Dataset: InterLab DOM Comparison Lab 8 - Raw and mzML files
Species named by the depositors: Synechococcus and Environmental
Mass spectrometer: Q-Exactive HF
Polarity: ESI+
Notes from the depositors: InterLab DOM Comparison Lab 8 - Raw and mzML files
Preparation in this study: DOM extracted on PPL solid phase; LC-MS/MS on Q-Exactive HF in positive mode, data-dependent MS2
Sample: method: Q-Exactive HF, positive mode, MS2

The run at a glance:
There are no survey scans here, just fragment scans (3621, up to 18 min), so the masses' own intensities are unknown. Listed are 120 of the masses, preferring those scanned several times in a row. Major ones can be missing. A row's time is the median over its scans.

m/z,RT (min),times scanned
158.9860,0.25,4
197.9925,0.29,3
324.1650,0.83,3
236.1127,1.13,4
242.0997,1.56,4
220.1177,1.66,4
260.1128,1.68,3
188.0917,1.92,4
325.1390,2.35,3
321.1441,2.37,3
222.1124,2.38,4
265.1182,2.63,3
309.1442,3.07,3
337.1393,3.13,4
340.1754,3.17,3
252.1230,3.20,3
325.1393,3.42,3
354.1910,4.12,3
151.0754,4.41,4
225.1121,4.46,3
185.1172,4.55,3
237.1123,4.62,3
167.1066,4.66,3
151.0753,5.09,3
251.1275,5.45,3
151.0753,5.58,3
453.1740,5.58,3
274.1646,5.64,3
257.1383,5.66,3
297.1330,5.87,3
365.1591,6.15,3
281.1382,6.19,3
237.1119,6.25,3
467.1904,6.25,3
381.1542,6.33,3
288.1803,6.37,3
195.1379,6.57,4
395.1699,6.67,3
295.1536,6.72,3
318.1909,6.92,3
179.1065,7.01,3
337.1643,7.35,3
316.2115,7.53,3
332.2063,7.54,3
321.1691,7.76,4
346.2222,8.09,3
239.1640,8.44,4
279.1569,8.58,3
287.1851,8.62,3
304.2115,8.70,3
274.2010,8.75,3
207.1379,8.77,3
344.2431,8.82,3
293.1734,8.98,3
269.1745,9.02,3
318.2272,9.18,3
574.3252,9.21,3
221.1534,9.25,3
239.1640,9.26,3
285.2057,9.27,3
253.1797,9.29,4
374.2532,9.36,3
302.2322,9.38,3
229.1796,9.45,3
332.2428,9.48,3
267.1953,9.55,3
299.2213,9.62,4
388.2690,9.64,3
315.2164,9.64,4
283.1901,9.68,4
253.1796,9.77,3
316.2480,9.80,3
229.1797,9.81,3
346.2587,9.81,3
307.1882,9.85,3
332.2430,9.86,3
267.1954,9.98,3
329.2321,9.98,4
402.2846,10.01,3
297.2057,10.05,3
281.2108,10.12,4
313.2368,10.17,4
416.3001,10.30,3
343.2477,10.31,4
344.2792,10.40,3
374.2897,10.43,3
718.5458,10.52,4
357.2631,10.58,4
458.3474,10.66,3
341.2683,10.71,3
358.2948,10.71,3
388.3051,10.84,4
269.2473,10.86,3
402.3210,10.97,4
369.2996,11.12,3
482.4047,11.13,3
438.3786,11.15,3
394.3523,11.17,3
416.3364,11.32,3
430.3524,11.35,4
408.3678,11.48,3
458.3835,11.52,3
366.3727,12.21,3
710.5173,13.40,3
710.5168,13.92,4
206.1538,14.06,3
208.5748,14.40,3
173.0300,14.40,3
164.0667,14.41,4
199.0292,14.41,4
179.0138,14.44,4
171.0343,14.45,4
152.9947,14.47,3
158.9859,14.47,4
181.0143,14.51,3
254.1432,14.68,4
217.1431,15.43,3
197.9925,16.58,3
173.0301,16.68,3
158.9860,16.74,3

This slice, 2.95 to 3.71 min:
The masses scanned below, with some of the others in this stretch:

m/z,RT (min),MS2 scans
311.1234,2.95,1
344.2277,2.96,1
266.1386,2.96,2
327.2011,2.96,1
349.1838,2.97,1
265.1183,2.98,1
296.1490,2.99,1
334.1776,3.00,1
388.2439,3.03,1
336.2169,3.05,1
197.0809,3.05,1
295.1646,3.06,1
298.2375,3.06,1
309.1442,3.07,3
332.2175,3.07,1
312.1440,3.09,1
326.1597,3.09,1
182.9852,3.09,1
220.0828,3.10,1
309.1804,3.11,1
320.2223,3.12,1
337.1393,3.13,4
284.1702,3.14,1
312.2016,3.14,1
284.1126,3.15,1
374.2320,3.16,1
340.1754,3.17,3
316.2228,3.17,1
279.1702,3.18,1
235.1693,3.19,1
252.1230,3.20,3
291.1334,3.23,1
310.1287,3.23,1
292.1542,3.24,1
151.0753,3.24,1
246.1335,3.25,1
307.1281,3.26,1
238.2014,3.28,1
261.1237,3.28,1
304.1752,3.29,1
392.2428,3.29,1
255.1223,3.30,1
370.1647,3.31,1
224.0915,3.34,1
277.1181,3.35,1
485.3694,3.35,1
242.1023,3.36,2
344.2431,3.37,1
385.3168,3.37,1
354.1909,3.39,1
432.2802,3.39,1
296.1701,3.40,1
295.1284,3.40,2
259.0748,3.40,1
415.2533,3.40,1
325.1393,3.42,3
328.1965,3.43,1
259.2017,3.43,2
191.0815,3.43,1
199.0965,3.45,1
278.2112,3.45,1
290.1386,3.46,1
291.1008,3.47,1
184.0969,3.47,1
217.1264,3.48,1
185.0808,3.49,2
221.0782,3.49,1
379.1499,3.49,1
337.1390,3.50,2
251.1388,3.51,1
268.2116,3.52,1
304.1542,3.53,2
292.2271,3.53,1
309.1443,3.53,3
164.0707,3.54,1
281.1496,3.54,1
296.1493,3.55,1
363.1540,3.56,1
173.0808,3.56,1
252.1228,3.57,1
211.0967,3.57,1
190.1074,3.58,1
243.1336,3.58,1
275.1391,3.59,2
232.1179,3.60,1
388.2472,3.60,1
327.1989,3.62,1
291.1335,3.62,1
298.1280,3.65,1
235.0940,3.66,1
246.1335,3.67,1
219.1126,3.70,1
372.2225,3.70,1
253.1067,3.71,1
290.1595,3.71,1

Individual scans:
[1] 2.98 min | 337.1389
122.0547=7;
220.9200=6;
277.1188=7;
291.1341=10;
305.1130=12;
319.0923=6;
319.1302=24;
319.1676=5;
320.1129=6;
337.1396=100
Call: Tentative composition C16H21N2O6+.
Assigned peaks: m/z 337.1396 precursor; m/z 320.1129 C16H18NO6+ (NH3 lost); m/z 319.1302 C16H19N2O5+ (H2O lost); m/z 305.1130 C15H17N2O5+ (CH4O lost); m/z 291.1341 C15H19N2O4+ (CH2O2 lost); m/z 277.1188 C14H17N2O4+ (C2H4O2 lost)

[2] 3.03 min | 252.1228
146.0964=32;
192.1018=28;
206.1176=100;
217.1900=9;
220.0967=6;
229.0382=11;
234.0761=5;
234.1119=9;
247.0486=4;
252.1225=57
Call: Ion C13H18NO4+, likely [M+H]+ of C13H17NO4; structure open. Likely class: Carboxylic acids and derivatives.
Assigned peaks: m/z 252.1225 precursor; m/z 220.0967 C12H14NO3+ (CH4O lost); m/z 206.1176 C12H16NO2+ (CH2O2 lost); m/z 192.1018 C11H14NO2+ (C2H4O2 lost); m/z 146.0964 C10H12N+ (C3H6O4 lost)

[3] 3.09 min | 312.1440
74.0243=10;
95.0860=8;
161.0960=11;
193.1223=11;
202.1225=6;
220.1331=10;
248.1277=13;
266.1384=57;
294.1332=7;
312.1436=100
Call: C15H21NO6, seen as [M+H]+. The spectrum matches 3-Pyrrolidineacetic acid, 2-carboxy-4-[(1Z,3E,5R)-5-carboxy-1-methyl-1,3-hexadien-1-yl]-, (2S,3S,4S)-, CC(=CC=CC(C)C(=O)O)C1CNC(C(=O)O)C1CC(=O)O (MSI level 2). (Organic acids and derivatives / Carboxylic acids and derivatives).
Assigned peaks: m/z 312.1436 precursor; m/z 266.1384 C14H20NO4+ (CH2O2 lost); m/z 248.1277 C14H18NO3+ (CH2O2 + H2O lost); m/z 220.1331 C13H18NO2+ (C2H4O4 lost); m/z 202.1225 C13H16NO+ (C2H6O5 lost); m/z 193.1223 C12H17O2+ (C3H5NO4 lost); m/z 161.0960 C11H13O+ (C4H9NO5 lost); m/z 95.0860 C7H11+; m/z 74.0243 C2H4NO2+

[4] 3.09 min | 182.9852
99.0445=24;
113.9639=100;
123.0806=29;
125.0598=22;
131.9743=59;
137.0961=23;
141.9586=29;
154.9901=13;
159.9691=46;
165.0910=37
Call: Likely iron adduct ion: FeC5H7N2O2+.

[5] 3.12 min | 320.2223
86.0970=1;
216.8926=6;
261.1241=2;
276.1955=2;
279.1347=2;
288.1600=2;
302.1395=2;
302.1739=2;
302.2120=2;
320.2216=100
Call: Tentative composition C19H30NO3+.

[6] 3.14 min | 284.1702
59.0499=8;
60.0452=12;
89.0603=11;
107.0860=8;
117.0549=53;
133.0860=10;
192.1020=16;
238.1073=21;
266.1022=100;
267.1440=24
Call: Ion C11H26NO7+, likely [M+NH4]+ of C11H22O7; structure open.

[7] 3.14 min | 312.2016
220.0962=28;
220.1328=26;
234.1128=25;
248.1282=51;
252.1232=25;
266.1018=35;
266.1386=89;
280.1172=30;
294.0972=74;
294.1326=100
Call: Tentative composition C13H30NO7+. This spectrum alone may not be enough to confirm it.

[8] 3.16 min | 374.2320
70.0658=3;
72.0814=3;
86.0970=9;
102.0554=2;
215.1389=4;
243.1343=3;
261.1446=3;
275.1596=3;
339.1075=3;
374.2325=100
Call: Tentative composition C22H32NO4+.

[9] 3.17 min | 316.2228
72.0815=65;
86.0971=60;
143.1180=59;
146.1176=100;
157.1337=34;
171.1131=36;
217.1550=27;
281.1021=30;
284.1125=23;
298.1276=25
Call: Tentative composition C15H30N3O4+.
Assigned peaks: m/z 217.1550 C10H21N2O3+ (C5H9NO lost); m/z 171.1131 C8H15N2O2+ (C7H15NO2 lost); m/z 157.1337 C8H17N2O+ (C7H13NO3 lost); m/z 146.1176 C7H16NO2+ (C8H14N2O2 lost); m/z 143.1180 C7H15N2O+ (C8H15NO3 lost); m/z 86.0971 C5H12N+; m/z 72.0815 C4H10N+

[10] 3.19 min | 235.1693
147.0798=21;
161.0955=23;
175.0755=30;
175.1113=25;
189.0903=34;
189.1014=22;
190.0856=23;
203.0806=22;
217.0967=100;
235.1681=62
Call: Tentative composition C15H23O2+.

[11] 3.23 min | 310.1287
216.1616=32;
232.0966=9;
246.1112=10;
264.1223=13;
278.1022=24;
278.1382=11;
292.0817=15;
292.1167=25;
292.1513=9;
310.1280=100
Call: Ion C15H20NO6+, likely [M+H]+ of C15H19NO6; structure open.

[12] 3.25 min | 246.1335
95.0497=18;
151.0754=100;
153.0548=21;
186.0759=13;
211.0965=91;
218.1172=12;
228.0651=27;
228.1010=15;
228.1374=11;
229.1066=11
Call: Tentative composition C11H20NO5+. This scan alone may not settle the call.
Assigned peaks: m/z 229.1066 C11H17O5+ (NH3 lost); m/z 211.0965 C11H15O4+ (H2O + NH3 lost); m/z 186.0759 C8H12NO4+ (C3H8O lost); m/z 153.0548 C8H9O3+; m/z 151.0754 C9H11O2+; m/z 95.0497 C6H7O+ (C5H13NO4 lost)

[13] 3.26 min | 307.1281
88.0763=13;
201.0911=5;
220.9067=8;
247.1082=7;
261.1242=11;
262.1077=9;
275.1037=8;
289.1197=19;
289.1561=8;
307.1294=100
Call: The ion is C15H19N2O5+. This scan alone may not settle the call.
Assigned peaks: m/z 307.1294 precursor; m/z 289.1197 C15H17N2O4+ (H2O lost); m/z 275.1037 C14H15N2O4+ (CH4O lost); m/z 262.1077 C14H16NO4+ (CH3NO lost); m/z 261.1242 C14H17N2O3+ (CH2O2 lost); m/z 247.1082 C13H15N2O3+ (C2H4O2 lost); m/z 201.0911 C13H13O2+ (C2H6N2O3 lost); m/z 88.0763 C4H10NO+

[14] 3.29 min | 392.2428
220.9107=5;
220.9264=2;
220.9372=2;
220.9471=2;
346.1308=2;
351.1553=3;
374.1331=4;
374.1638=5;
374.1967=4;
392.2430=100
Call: Tentative composition C22H34NO5+.

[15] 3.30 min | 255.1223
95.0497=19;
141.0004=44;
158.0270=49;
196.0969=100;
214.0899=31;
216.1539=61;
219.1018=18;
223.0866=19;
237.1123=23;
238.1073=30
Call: Tentative composition C13H19O5+. This spectrum alone may not be enough to confirm it. Much of the strong signal is not assigned to this ion.

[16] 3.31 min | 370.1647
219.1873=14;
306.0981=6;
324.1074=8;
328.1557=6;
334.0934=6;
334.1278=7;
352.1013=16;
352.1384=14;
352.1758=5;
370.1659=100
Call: Precursor loses C2H2O to 328.1557.

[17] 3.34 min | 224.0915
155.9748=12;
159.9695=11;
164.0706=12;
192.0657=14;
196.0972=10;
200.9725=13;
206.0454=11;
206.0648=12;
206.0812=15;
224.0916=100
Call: Ion C11H14NO4+, likely [M+H]+ of C11H13NO4; structure open.

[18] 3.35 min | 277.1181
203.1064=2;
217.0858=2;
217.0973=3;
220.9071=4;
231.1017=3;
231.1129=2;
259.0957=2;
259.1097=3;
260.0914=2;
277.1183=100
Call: Ion C14H17N2O4+, likely [M+H]+ of C14H16N2O4; structure open.
Assigned peaks: m/z 277.1183 precursor; m/z 260.0914 C14H14NO4+ (NH3 lost); m/z 231.1129 C13H15N2O2+ (CH2O2 lost); m/z 217.0973 C12H13N2O2+ (C2H4O2 lost); m/z 217.0858 C13H13O3+ (CH4N2O lost); m/z 203.1064 C13H15O2+ (CH2N2O2 lost)

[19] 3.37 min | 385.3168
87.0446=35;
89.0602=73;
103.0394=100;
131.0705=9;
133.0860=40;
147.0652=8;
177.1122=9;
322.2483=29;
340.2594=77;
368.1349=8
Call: Precursor loses C2H7N to 340.2594. Low-mass fragments fit 133.0860 C6H13O3+, 131.0705 C6H11O3+, 103.0394 C4H7O3+, 89.0602 C4H9O2+, 87.0446 C4H7O2+. Possible markers: 133.0860 (polyethylene glycol unit), 89.0602 (polyethylene glycol unit).

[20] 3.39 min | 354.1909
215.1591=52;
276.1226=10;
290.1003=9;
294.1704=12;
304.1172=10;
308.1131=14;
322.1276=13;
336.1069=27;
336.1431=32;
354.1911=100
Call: Tentative composition C18H28NO6+.

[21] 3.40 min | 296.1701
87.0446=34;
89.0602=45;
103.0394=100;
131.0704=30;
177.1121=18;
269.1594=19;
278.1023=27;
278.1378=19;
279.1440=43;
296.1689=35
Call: [M+NH4]+ of C12H22O7; best candidate, uncertain: 1,4,7,10,13,16-hexaoxacyclooctadecan-2-one, O=C1COCCOCCOCCOCCOCCO1.
Assigned peaks: m/z 296.1689 precursor; m/z 279.1440 C12H23O7+ (NH3 lost); m/z 269.1594 C11H25O7+ (HCN lost); m/z 177.1121 C8H17O4+ (C4H9NO3 lost); m/z 131.0704 C6H11O3+ (C6H15NO4 lost); m/z 103.0394 C4H7O3+ (C8H19NO4 lost); m/z 89.0602 C4H9O2+; m/z 87.0446 C4H7O2+
Possible structures for C12H22O7 [M+NH4]+ (probability): 1,4,7,10,13,16-hexaoxacyclooctadecan-2-one, O=C1COCCOCCOCCOCCOCCO1: 0.63; other: 0.37

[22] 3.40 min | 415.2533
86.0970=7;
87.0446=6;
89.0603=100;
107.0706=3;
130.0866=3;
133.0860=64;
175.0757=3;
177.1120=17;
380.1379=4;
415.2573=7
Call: [M+H]+ of C18H38O10, probably Nonaethylene glycol, OCCOCCOCCOCCOCCOCCOCCOCCOCCO.
Assigned peaks: m/z 415.2573 precursor; m/z 177.1120 C8H17O4+ (piece *CCOCCOCCOCCO); m/z 133.0860 C6H13O3+ (piece *CCOCCOCCO); m/z 89.0603 C4H9O2+ (piece *CCOCCO); m/z 87.0446 C4H7O2+
Possible structures for C18H38O10 [M+H]+ (probability): Nonaethylene glycol, OCCOCCOCCOCCOCCOCCOCCOCCOCCO: 0.89; other: 0.11

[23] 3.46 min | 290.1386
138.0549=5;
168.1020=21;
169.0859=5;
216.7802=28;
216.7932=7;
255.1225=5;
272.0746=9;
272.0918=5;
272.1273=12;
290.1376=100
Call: Low-mass fragments fit 138.0549 C7H8NO2+.

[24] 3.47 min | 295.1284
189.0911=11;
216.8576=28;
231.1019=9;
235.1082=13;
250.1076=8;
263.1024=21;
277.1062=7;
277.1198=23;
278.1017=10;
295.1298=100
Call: The ion is C14H19N2O5+.
Assigned peaks: m/z 295.1298 precursor; m/z 277.1198 C14H17N2O4+ (H2O lost); m/z 263.1024 C13H15N2O4+ (CH4O lost); m/z 250.1076 C13H16NO4+ (CH3NO lost); m/z 235.1082 C12H15N2O3+ (C2H4O2 lost); m/z 189.0911 C12H13O2+ (C2H6N2O3 lost)

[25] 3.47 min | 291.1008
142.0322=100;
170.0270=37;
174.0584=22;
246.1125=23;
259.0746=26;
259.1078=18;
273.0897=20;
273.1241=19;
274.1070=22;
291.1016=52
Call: The ion is C11H19N2O5S+. Likely class: Carboxylic acids and derivatives.
Assigned peaks: m/z 291.1016 precursor; m/z 259.0746 C10H15N2O4S+ (CH4O lost); m/z 174.0584 C7H12NO2S+ (C4H7NO3 lost); m/z 170.0270 C7H8NO2S+ (C4H11NO3 lost); m/z 142.0322 C6H8NOS+ (C5H11NO4 lost)

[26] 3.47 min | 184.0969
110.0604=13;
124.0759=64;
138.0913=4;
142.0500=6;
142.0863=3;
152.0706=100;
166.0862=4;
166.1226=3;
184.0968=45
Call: Ion C9H14NO3+, likely [M+H]+ of C9H13NO3; structure open.
Assigned peaks: m/z 184.0968 precursor; m/z 166.0862 C9H12NO2+ (H2O lost); m/z 152.0706 C8H10NO2+ (CH4O lost); m/z 142.0500 C6H8NO3+ (C3H6 lost); m/z 124.0759 C7H10NO+ (C2H4O2 lost); m/z 110.0604 C6H8NO+ (C3H6O2 lost)

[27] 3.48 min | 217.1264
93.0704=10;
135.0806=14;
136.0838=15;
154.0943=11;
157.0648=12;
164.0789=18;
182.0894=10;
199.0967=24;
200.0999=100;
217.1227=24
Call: Tentative composition C10H18NO4+. What was isolated is the M+1 isotope of that ion.

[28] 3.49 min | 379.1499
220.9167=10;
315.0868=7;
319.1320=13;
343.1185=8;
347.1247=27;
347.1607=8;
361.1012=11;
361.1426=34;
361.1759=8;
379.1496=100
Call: Tentative composition C18H23N2O7+. This spectrum alone may not be enough to confirm it.

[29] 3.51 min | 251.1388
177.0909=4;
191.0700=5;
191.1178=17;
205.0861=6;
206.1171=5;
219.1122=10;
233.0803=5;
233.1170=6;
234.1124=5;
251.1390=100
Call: Tentative composition C13H19N2O3+.
Assigned peaks: m/z 251.1390 precursor; m/z 234.1124 C13H16NO3+ (NH3 lost); m/z 206.1171 C12H16NO2+ (CH3NO lost); m/z 205.0861 C12H13O3+ (CH6N2 lost); m/z 191.1178 C11H15N2O+ (C2H4O2 lost); m/z 191.0700 C11H11O3+ (C2H8N2 lost); m/z 177.0909 C11H13O2+ (C2H6N2O lost)

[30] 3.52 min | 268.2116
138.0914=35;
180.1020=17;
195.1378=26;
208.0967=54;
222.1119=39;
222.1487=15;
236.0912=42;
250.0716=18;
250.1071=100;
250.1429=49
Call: Tentative composition C12H30NO5+. This spectrum alone may not be enough to confirm it.

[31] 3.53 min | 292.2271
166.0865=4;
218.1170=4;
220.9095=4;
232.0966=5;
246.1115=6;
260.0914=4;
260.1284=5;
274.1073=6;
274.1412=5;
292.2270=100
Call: Ion C18H30NO2+, likely [M+H]+ of C18H29NO2; structure open.

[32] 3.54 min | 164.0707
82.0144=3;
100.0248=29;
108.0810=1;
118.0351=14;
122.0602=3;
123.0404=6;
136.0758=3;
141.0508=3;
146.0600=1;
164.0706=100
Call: Tentative composition C9H10NO2+. May be an in-source fragment.

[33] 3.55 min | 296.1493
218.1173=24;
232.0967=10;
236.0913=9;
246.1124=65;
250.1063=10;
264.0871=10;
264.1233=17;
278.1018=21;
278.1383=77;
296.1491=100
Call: Ion C15H22NO5+, likely [M+H]+ of C15H21NO5; structure open.
Assigned peaks: m/z 296.1491 precursor; m/z 278.1383 C15H20NO4+ (H2O lost); m/z 264.1233 C14H18NO4+ (CH4O lost); m/z 246.1124 C14H16NO3+; m/z 236.0913 C12H14NO4+ (C3H8O lost); m/z 232.0967 C13H14NO3+; m/z 218.1173 C13H16NO2+ (C2H6O3 lost)

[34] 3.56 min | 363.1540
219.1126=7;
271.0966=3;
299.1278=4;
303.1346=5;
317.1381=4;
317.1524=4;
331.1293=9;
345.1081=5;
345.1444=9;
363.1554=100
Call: Precursor loses H2O to 345.1444, CH4O to 331.1293, C2H4O2 to 303.1346.

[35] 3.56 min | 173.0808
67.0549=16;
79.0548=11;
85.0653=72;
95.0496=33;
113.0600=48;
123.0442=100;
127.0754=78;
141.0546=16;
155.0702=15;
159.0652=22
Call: The ion is C8H13O4+.
Assigned peaks: m/z 159.0652 C7H11O4+ (CH2 lost); m/z 155.0702 C8H11O3+ (H2O lost); m/z 141.0546 C7H9O3+ (CH4O lost); m/z 127.0754 C7H11O2+ (CH2O2 lost); m/z 123.0442 C7H7O2+; m/z 113.0600 C6H9O2+ (C2H4O2 lost); m/z 95.0496 C6H7O+ (C2H6O3 lost); m/z 85.0653 C5H9O+ (C3H4O3 lost); m/z 79.0548 C6H7+ (C2H6O4 lost); m/z 67.0549 C5H7+ (C3H6O4 lost)

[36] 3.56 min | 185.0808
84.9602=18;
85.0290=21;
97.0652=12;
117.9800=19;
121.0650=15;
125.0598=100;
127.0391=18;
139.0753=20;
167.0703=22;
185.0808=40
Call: Ion C9H13O4+, likely [M+H]+ of C9H12O4; structure open.
Assigned peaks: m/z 185.0808 precursor; m/z 167.0703 C9H11O3+ (H2O lost); m/z 139.0753 C8H11O2+ (CH2O2 lost); m/z 127.0391 C6H7O3+ (C3H6O lost); m/z 125.0598 C7H9O2+ (C2H4O2 lost); m/z 121.0650 C8H9O+ (CH2O2 + H2O lost); m/z 97.0652 C6H9O+ (C3H4O3 lost); m/z 85.0290 C4H5O2+ (C5H8O2 lost)

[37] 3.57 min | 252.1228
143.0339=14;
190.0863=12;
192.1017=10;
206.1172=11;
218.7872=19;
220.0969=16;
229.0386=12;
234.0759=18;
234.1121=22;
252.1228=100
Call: The ion is C13H18NO4+.
Assigned peaks: m/z 252.1228 precursor; m/z 234.1121 C13H16NO3+ (H2O lost); m/z 220.0969 C12H14NO3+ (CH4O lost); m/z 206.1172 C12H16NO2+ (CH2O2 lost); m/z 192.1017 C11H14NO2+ (C2H4O2 lost); m/z 190.0863 C11H12NO2+ (C2H6O2 lost); m/z 143.0339 C6H7O4+ (C7H11N lost)

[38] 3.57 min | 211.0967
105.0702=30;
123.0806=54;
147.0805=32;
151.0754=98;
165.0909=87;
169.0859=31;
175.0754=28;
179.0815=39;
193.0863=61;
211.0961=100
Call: Ion C11H15O4+, likely [M+H]+ of C11H14O4; structure open.
Assigned peaks: m/z 211.0961 precursor; m/z 193.0863 C11H13O3+ (H2O lost); m/z 175.0754 C11H11O2+ (2 H2O lost); m/z 169.0859 C9H13O3+ (C2H2O lost); m/z 165.0909 C10H13O2+ (CH2O2 lost); m/z 151.0754 C9H11O2+ (C2H4O2 lost); m/z 147.0805 C10H11O+ (CH2O2 + H2O lost); m/z 123.0806 C8H11O+ (C3H4O3 lost); m/z 105.0702 C8H9+ (C3H6O4 lost)

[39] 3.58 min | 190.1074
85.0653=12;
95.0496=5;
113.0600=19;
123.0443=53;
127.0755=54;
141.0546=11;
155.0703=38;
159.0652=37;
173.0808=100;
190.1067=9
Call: Ion C8H16NO4+, likely [M+NH4]+ of C8H12O4; structure open.
Assigned peaks: m/z 190.1067 precursor; m/z 173.0808 C8H13O4+ (NH3 lost); m/z 159.0652 C7H11O4+ (CH5N lost); m/z 155.0703 C8H11O3+ (H2O + NH3 lost); m/z 141.0546 C7H9O3+; m/z 127.0755 C7H11O2+ (CH5NO2 lost); m/z 123.0443 C7H7O2+; m/z 113.0600 C6H9O2+ (C2H7NO2 lost); m/z 95.0496 C6H7O+; m/z 85.0653 C5H9O+ (C3H7NO3 lost)
Possible structures for C8H12O4 [M+NH4]+ (probability): methyl 5,5-dimethyl-2-oxooxolane-3-carboxylate, COC(=O)C1CC(C)(C)OC1=O: 0.13; methyl (2R,3R)-2,3-dimethyl-5-oxooxolane-2-carboxylate, COC(=O)C1(C)OC(=O)CC1C: 0.03; other: 0.84

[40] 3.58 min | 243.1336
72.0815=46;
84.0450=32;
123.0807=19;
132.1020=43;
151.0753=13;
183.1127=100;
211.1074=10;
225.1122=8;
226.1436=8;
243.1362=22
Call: Ion C11H19N2O4+, likely [M+H]+ of C11H18N2O4; structure open. Likely class: Carboxylic acids and derivatives.
Assigned peaks: m/z 243.1362 precursor; m/z 211.1074 C10H15N2O3+ (CH4O lost); m/z 183.1127 C9H15N2O2+ (C2H4O2 lost); m/z 151.0753 C9H11O2+ (C2H8N2O2 lost); m/z 132.1020 C6H14NO2+ (C5H5NO2 lost); m/z 123.0807 C8H11O+ (C3H8N2O3 lost); m/z 84.0450 C4H6NO+ (C7H13NO3 lost); m/z 72.0815 C4H10N+ (C7H9NO4 lost)

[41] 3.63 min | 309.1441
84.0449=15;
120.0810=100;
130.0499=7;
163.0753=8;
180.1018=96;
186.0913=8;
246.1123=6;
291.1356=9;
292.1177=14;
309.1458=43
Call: The ion is C15H21N2O5+. Likely class: Carboxylic acids and derivatives.
Assigned peaks: m/z 309.1458 precursor; m/z 292.1177 C15H18NO5+ (NH3 lost); m/z 246.1123 C14H16NO3+ (CH5NO2 lost); m/z 186.0913 C12H12NO+ (C3H9NO4 lost); m/z 180.1018 C10H14NO2+ (C5H7NO3 lost); m/z 163.0753 C10H11O2+ (C5H10N2O3 lost); m/z 130.0499 C5H8NO3+ (C10H13NO2 lost); m/z 120.0810 C8H10N+ (C7H11NO5 lost); m/z 84.0449 C4H6NO+

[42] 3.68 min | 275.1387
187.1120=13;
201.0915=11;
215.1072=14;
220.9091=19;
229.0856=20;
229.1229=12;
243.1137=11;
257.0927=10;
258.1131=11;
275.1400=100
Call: Tentative composition C15H19N2O3+.
Assigned peaks: m/z 275.1400 precursor; m/z 258.1131 C15H16NO3+ (NH3 lost); m/z 243.1137 C14H15N2O2+ (CH4O lost); m/z 229.0856 C14H13O3+ (CH6N2 lost); m/z 215.1072 C14H15O2+ (CH4N2O lost); m/z 201.0915 C13H13O2+ (C2H6N2O lost); m/z 187.1120 C13H15O+ (C2H4N2O2 lost)

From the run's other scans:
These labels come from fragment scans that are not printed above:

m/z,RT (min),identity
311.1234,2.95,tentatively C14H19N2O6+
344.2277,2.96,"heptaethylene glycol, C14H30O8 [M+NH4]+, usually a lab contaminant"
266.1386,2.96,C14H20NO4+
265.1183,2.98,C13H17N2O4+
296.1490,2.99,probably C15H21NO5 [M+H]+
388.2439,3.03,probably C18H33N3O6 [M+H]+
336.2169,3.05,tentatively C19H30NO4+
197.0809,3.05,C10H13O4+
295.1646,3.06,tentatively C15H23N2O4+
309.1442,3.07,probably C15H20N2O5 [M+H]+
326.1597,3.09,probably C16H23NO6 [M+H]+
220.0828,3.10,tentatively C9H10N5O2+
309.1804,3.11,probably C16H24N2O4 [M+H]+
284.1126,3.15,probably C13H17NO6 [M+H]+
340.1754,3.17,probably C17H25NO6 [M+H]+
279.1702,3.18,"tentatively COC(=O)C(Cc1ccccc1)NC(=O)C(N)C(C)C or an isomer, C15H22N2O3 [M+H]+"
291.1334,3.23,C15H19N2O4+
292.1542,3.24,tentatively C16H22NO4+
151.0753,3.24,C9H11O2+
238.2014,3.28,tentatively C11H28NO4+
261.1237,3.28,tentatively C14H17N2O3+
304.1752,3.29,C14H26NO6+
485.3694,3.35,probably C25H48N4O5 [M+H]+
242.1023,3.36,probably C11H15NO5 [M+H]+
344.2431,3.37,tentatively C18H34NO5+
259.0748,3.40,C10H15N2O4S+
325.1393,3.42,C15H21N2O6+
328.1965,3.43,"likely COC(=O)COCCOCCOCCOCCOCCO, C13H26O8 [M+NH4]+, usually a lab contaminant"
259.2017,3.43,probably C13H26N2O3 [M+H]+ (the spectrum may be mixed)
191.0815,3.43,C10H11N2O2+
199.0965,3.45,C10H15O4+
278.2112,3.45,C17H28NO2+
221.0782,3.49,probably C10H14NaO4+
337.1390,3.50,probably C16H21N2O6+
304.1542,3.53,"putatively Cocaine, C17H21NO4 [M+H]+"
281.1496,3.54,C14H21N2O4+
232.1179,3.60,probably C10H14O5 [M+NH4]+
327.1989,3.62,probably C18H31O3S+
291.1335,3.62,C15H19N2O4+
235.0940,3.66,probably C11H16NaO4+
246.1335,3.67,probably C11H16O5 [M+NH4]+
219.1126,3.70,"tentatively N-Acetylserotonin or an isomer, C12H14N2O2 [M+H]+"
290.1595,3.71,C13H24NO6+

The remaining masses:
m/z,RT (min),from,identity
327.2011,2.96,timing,"probably [M+H]+ of the molecule that gives 344.2277 (heptaethylene glycol), usually a lab contaminant"
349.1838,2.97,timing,"probably [M+Na]+ of the molecule that gives 344.2277 (heptaethylene glycol), usually a lab contaminant"
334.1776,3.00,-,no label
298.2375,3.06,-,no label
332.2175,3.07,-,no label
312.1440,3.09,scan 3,"putatively 3-Pyrrolidineacetic acid, 2-carboxy-4-[(1Z,3E,5R)-5-carboxy-1-methyl-1,3-hexadien-1-yl]-, (2S,3S,4S)-, C15H21NO6 [M+H]+"
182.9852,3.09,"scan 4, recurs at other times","probably an iron adduct ion (perhaps background, or a peak's tail)"
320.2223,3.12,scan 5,tentatively C19H30NO3+
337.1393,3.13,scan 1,tentatively C16H21N2O6+
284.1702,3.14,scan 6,probably C11H22O7 [M+NH4]+
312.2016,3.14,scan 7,tentatively C13H30NO7+
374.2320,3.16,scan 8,tentatively C22H32NO4+
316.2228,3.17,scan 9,tentatively C15H30N3O4+
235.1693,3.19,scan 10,tentatively C15H23O2+
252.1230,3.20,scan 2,probably C13H17NO4 [M+H]+
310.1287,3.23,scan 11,probably C15H19NO6 [M+H]+
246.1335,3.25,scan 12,tentatively C11H20NO5+
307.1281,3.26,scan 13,probably C15H19N2O5+
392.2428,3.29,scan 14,tentatively C22H34NO5+
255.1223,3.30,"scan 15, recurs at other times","tentatively C13H19O5+ (the spectrum may be mixed) (perhaps background, or a peak's tail)"
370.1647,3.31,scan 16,no label
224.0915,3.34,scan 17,probably C11H13NO4 [M+H]+
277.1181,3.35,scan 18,probably C14H16N2O4 [M+H]+
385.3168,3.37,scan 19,no label
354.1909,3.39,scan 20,tentatively C18H28NO6+
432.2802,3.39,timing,"probably [M+NH4]+ of the molecule that gives 415.2533 (likely Nonaethylene glycol), usually a lab contaminant"
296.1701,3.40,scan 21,"tentatively 1,4,7,10,13,16-hexaoxacyclooctadecan-2-one, C12H22O7 [M+NH4]+, usually a lab contaminant"
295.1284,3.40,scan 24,C14H19N2O5+
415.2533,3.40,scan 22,"likely Nonaethylene glycol, C18H38O10 [M+H]+, usually a lab contaminant"
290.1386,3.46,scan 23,no label
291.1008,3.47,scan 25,C11H19N2O5S+
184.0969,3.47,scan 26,probably C9H13NO3 [M+H]+
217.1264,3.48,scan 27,perhaps an isotope peak of C10H18NO4+
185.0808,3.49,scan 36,probably C9H12O4 [M+H]+
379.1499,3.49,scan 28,tentatively C18H23N2O7+
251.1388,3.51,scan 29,tentatively C13H19N2O3+
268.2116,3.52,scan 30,tentatively C12H30NO5+
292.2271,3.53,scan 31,probably C18H29NO2 [M+H]+
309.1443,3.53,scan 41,C15H21N2O5+
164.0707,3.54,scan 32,tentatively C9H10NO2+
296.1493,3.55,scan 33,probably C15H21NO5 [M+H]+
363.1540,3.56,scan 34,no label
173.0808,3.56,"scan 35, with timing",probably [M+H]+ of the molecule that gives 190.1074 (C8H12O4)
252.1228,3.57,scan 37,C13H18NO4+
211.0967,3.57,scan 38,probably C11H14O4 [M+H]+
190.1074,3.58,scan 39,probably C8H12O4 [M+NH4]+
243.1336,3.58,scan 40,probably C11H18N2O4 [M+H]+
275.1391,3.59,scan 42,tentatively C15H19N2O3+
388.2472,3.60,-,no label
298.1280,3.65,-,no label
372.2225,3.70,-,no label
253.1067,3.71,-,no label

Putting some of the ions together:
- At 2.96 min, 3 masses probably come from one molecule, heptaethylene glycol (C14H30O8), usually a lab contaminant: 344.2277 [M+NH4]+, 327.2011 [M+H]+ and 349.1838 [M+Na]+.
- At 3.40 min, 2 masses probably come from one molecule, likely Nonaethylene glycol (C18H38O10), usually a lab contaminant: 415.2533 [M+H]+ and 432.2802 [M+NH4]+.
- At 3.58 min, 2 masses probably come from one molecule, C8H12O4: 190.1074 [M+NH4]+ and 173.0808 [M+H]+.